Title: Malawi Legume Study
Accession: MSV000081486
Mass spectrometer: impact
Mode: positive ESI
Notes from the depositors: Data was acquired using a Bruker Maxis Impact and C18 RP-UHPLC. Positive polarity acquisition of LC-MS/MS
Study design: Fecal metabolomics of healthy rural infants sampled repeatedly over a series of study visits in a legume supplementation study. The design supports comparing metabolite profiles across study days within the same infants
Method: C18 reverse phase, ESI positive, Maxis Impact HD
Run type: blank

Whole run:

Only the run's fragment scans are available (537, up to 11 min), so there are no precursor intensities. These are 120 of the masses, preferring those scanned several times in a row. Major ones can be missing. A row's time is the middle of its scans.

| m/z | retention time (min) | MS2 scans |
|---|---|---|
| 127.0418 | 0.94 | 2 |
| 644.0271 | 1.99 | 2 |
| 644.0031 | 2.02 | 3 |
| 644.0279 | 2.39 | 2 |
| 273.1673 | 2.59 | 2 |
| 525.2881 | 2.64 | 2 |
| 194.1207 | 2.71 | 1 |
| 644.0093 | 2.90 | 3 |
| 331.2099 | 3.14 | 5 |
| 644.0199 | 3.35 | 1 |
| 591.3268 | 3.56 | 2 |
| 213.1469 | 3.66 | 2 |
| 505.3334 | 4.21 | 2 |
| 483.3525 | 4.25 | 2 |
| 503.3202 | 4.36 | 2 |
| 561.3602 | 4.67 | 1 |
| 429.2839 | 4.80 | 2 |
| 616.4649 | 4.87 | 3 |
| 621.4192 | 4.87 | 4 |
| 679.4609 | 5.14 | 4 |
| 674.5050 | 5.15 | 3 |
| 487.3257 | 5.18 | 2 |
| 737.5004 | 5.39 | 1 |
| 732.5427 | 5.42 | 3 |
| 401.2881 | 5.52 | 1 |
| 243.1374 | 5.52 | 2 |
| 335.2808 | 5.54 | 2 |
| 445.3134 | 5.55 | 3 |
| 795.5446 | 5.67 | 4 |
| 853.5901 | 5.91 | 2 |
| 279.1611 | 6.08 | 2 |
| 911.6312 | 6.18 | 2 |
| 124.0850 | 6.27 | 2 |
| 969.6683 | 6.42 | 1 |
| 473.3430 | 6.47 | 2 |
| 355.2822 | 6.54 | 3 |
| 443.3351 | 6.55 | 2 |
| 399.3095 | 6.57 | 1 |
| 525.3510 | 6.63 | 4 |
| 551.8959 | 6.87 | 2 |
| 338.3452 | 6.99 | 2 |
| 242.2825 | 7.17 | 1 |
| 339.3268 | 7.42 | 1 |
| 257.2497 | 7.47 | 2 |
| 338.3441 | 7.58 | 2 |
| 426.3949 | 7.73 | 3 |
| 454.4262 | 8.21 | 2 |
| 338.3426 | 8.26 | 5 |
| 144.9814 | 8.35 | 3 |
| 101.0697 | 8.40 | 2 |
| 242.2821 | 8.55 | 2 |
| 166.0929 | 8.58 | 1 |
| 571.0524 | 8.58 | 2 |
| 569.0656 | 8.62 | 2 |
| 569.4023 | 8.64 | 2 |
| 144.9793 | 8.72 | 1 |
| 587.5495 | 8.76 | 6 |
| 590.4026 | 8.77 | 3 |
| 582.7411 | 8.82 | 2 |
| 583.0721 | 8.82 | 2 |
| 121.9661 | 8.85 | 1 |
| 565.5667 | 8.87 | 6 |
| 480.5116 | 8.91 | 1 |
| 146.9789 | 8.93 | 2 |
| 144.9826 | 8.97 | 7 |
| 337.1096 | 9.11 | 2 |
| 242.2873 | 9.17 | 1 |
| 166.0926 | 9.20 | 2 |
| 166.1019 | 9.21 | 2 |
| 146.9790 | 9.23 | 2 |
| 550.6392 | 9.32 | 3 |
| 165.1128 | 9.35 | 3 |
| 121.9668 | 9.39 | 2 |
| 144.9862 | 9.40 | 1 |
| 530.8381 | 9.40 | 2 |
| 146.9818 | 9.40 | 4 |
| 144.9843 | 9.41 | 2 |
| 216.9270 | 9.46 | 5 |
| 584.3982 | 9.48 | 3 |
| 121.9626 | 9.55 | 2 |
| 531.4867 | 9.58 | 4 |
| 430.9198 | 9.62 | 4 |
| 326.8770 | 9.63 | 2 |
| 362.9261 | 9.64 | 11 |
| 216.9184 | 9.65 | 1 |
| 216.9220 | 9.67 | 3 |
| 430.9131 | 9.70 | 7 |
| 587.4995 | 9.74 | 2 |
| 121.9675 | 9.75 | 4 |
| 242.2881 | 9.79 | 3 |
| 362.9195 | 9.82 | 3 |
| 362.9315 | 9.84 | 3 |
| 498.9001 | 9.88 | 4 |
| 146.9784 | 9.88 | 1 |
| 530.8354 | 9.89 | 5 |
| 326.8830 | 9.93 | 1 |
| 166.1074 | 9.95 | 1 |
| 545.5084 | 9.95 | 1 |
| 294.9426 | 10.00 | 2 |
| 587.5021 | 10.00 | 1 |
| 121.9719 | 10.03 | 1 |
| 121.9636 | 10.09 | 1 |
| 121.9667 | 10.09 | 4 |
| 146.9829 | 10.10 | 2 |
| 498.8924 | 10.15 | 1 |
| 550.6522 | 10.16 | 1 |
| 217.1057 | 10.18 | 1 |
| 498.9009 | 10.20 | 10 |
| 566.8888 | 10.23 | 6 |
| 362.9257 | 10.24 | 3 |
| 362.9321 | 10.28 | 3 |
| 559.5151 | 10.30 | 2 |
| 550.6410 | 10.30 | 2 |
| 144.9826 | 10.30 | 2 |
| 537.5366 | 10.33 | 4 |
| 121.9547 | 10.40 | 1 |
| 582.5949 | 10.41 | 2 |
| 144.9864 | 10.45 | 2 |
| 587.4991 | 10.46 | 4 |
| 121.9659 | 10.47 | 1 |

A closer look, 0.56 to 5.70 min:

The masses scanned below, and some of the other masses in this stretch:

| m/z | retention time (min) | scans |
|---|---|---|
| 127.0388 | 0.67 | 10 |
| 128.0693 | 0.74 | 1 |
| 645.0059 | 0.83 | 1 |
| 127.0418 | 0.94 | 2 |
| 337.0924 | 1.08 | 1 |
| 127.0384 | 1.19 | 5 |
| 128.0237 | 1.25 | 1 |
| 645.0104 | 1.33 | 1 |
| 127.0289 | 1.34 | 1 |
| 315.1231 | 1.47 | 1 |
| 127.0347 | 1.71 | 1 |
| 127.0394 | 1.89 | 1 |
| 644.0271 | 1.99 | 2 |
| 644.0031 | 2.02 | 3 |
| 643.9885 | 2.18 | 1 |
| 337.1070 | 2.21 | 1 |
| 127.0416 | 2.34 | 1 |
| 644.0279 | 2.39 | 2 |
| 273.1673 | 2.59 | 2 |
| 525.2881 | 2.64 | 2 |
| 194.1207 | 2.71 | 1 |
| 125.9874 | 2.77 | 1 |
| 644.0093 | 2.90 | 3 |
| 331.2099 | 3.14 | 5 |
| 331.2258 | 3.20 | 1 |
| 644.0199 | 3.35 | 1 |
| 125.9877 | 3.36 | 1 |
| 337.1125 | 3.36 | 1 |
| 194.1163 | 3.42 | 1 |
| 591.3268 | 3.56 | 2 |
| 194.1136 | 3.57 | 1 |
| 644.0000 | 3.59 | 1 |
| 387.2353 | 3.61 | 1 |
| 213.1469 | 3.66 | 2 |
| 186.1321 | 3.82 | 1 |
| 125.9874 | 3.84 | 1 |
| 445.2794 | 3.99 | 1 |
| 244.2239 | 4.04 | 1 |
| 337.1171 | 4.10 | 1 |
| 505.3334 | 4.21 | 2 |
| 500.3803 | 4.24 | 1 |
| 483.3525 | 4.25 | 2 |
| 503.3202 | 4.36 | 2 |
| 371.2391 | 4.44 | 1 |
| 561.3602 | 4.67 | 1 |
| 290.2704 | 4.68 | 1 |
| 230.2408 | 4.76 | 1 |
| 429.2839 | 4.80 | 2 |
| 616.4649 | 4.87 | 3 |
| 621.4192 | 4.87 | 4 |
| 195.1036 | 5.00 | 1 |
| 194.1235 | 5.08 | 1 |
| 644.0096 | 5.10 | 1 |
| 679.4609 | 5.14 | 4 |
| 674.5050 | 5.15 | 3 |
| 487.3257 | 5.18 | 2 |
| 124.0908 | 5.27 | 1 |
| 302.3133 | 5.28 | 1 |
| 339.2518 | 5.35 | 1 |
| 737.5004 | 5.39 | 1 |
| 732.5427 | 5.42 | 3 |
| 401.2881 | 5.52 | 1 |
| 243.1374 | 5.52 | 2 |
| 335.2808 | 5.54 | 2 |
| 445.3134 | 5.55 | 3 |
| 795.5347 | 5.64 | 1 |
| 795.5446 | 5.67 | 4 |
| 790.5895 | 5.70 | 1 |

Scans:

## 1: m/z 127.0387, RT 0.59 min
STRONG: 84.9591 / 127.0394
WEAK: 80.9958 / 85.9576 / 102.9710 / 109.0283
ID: Tentative composition C6H7O3+.

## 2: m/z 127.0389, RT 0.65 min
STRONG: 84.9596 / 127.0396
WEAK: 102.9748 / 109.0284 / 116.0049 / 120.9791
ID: Reads as inorganic or metal-containing ion.

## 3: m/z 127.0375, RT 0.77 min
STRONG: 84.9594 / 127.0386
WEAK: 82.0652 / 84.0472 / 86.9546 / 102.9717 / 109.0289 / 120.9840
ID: Reads as inorganic or metal-containing ion.

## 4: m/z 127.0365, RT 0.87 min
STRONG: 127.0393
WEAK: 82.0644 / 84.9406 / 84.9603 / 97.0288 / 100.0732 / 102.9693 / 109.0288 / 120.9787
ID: Reads as inorganic or metal-containing ion.

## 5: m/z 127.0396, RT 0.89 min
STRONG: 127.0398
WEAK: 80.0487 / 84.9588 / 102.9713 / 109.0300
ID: Tentative composition C6H7O3+.

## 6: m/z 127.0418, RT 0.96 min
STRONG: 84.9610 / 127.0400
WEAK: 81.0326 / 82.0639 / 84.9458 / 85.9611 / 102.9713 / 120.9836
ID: Reads as inorganic or metal-containing ion.

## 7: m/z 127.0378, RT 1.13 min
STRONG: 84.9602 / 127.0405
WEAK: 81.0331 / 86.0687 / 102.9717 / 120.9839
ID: Reads as inorganic or metal-containing ion. A better scan would help confirm this.

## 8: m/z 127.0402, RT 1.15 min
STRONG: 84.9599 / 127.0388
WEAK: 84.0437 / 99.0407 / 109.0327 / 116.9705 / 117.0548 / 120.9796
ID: Tentative composition C6H7O3+. A better scan would help confirm this.

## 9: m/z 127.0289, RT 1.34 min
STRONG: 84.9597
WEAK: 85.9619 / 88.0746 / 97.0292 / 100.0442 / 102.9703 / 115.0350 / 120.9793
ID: By mass alone: 97.0292 C5H5O2+. No formula scored well. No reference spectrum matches.

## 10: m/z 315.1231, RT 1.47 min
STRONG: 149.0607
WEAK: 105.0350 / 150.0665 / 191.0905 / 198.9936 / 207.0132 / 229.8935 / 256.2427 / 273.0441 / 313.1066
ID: Likely formula C18H18O5 ([M+H]+, ion C18H19O5+).
Chance of each structure for C18H18O5 [M+H]+:
Diethylene glycol dibenzoate, O=C(OCCOCCOC(=O)c1ccccc1)c1ccccc1: 0.37
something else: 0.63
Peak formulas, by exact mass:
149.0607 C9H9O2+

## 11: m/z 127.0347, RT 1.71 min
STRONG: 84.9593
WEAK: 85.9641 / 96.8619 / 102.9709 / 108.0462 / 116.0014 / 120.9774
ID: Reads as inorganic or metal-containing ion.

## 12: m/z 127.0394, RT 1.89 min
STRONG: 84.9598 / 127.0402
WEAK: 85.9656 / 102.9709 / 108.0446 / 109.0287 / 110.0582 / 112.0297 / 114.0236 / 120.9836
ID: Tentative composition C6H7O3+. This spectrum alone may not be enough to confirm it. Some main peaks are unassigned, so the spectrum may be mixed.

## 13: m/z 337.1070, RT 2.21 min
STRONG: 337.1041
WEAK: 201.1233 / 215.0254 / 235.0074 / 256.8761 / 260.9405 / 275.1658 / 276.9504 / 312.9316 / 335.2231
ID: Ion formula C18H18NaO5+; adduct and structure open. Another ion of the same compound would help confirm this.

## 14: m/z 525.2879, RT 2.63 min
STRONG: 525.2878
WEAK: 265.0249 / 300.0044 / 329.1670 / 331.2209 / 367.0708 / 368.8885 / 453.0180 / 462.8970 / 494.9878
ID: Ion formula C22H46NaO12+; adduct and structure open. Another ion of the same compound would help confirm this.

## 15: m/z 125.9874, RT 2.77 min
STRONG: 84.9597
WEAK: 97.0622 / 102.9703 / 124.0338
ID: Reads as inorganic or metal-containing ion.

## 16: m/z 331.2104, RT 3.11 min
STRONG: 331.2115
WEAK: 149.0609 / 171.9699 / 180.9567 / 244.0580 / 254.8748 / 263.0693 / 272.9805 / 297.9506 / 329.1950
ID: No formula scored well. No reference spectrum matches.

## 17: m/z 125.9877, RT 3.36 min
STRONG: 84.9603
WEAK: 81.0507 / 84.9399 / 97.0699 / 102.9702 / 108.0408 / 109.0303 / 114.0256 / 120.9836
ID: Likely calcium adduct ion: CaC3H4NO2+.

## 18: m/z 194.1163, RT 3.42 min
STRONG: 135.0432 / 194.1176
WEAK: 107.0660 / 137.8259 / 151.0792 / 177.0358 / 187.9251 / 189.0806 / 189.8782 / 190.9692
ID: Tentative composition C11H16NO2+. A better scan would help confirm this.

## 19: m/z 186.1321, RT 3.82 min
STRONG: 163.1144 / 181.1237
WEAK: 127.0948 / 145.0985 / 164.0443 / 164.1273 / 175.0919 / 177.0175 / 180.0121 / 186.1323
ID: No formula scored well. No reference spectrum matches.

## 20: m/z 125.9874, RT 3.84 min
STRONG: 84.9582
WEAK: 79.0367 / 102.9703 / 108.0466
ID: Likely calcium adduct ion: CaC3H4NO2+.

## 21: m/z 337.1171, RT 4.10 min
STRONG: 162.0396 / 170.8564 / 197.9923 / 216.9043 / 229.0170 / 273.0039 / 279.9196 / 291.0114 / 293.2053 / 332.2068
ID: Tentative composition C17H18N2NaO4+. Another ion of the same compound would help confirm this.

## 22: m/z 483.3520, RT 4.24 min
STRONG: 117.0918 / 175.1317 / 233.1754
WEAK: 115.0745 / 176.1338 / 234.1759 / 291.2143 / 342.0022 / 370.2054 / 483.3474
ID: Likely PPG (8), CC(O)COC(C)COC(C)COC(C)COC(C)COC(C)COC(C)COC(C)CO (C24H50O9, [M+H]+).
Chance of each structure for C24H50O9 [M+H]+:
PPG (8), CC(O)COC(C)COC(C)COC(C)COC(C)COC(C)COC(C)COC(C)CO: 0.85
CC(O)COC(C)COC(C)COC(C)COCC(C)OCC(C)OCC(C)OCC(C)O: 0.04
something else: 0.11
Peak formulas, by exact mass:
115.0745 C6H11O2+
117.0918 C6H13O2+
175.1317 C9H19O3+
233.1754 C12H25O4+
483.3474 C24H51O9+ precursor

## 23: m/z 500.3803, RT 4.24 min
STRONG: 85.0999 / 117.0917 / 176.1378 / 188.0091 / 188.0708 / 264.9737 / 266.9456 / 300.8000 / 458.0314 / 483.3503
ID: Comes out with scan 22, and the two masses fit one molecule, C24H50O9, as [M+H]+ there and [M+NH4]+ here. That would make the ion C24H54NO9+.

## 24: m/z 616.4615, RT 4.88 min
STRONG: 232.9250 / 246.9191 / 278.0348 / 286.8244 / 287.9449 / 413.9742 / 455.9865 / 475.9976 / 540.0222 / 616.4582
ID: Tentative composition C30H66NO11+. A better scan would help confirm this. Some main peaks are unassigned, so the spectrum may be mixed.

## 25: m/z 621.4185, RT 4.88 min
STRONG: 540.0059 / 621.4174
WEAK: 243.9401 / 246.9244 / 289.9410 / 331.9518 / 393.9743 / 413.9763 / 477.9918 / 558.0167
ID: Ion formula C30H62NaO11+; adduct and structure open. Another ion of the same compound would help confirm this. Some main peaks are unassigned, so the spectrum may be mixed.

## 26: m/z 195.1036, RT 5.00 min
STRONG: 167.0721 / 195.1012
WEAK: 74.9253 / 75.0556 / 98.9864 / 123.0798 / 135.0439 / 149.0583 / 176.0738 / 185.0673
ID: Mass differences fit C2H4 to 167.0721. No formula scored well. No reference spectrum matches.

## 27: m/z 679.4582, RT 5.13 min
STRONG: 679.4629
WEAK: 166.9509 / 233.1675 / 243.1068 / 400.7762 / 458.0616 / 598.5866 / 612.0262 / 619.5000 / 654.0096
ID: Tentative composition C33H68NaO12+. Another ion of the same compound would help confirm this.

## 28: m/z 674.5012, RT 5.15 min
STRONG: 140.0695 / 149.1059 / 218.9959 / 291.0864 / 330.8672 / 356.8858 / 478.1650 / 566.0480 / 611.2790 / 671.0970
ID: Tentative composition C33H72NO12+. A better scan would help confirm this. Some main peaks are unassigned, so the spectrum may be mixed.

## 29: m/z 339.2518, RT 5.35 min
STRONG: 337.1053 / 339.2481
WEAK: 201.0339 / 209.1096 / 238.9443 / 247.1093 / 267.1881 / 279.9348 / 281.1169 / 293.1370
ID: Tentative composition C18H36NaO4+. A better scan would help confirm this. Some main peaks are unassigned, so the spectrum may be mixed.

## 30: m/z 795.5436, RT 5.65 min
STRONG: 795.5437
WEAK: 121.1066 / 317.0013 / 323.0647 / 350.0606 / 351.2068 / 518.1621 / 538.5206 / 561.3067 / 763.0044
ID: Tentative composition C39H80NaO14+. Another ion of the same compound would help confirm this.

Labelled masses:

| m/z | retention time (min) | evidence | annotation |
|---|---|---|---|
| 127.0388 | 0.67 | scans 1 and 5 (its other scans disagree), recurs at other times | tentatively C6H7O3+ (perhaps background, or a peak's tail) |
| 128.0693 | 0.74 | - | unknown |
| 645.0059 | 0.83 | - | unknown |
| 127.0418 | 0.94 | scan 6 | probably an inorganic or metal-containing ion |
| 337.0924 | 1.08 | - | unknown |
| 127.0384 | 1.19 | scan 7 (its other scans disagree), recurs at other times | probably an inorganic or metal-containing ion (perhaps background, or a peak's tail) |
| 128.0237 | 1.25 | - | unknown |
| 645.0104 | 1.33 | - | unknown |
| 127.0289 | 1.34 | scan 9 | unknown |
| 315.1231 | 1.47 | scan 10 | probably C18H18O5 [M+H]+ |
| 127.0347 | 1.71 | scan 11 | probably an inorganic or metal-containing ion |
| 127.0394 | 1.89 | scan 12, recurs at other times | tentatively C6H7O3+ (the spectrum may be mixed) (perhaps background, or a peak's tail) |
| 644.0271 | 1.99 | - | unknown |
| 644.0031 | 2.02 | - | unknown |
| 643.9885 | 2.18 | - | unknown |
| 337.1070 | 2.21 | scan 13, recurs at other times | probably C18H18NaO5+ (perhaps background, or a peak's tail) |
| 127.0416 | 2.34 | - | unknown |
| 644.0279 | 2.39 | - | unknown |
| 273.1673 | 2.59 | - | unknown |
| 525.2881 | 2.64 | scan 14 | probably C22H46NaO12+ |
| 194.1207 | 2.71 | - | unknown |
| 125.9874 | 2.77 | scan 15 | probably an inorganic or metal-containing ion |
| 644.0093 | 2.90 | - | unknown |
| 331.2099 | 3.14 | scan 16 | unknown |
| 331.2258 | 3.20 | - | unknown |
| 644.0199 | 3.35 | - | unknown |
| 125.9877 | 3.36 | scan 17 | probably a calcium adduct ion |
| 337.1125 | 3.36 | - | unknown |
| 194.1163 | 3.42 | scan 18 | tentatively C11H16NO2+ |
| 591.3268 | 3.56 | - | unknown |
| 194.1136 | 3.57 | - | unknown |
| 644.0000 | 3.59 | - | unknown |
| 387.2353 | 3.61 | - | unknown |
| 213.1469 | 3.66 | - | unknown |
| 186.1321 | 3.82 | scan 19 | unknown |
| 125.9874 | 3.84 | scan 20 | probably a calcium adduct ion |
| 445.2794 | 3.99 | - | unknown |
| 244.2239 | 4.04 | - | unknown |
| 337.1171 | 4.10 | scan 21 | tentatively C17H18N2NaO4+ |
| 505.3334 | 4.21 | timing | probably [M+Na]+ of the molecule that gives 483.3525 (likely PPG (8)), usually a lab contaminant |
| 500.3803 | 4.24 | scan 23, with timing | probably [M+NH4]+ of the molecule that gives 483.3525 (likely PPG (8)), usually a lab contaminant |
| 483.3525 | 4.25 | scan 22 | likely PPG (8), C24H50O9 [M+H]+, usually a lab contaminant |
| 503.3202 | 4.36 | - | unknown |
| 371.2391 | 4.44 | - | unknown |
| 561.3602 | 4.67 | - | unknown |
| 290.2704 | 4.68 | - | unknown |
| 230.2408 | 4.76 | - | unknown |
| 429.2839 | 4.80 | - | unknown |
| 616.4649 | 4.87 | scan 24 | tentatively C30H66NO11+ (the spectrum may be mixed) |
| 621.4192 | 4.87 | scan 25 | probably C30H62NaO11+ (the spectrum may be mixed) |
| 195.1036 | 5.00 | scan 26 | unknown |
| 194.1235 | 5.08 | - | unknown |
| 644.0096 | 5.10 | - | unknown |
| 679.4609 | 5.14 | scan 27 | tentatively C33H68NaO12+ |
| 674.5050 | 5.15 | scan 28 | tentatively C33H72NO12+ (the spectrum may be mixed) |
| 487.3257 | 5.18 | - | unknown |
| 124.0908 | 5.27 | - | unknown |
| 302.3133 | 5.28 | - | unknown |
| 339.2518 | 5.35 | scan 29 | tentatively C18H36NaO4+ (the spectrum may be mixed) |
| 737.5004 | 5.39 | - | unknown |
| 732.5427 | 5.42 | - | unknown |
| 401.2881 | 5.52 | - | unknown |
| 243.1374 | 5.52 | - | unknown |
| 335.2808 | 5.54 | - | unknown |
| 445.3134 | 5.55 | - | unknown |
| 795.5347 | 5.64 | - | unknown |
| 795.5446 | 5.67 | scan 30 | tentatively C39H80NaO14+ |
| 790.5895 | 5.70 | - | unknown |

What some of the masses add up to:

- At 4.25 min, 3 masses probably come from one molecule, likely PPG (8) (C24H50O9), usually a lab contaminant: 483.3525 [M+H]+, 505.3334 [M+Na]+ and 500.3803 [M+NH4]+.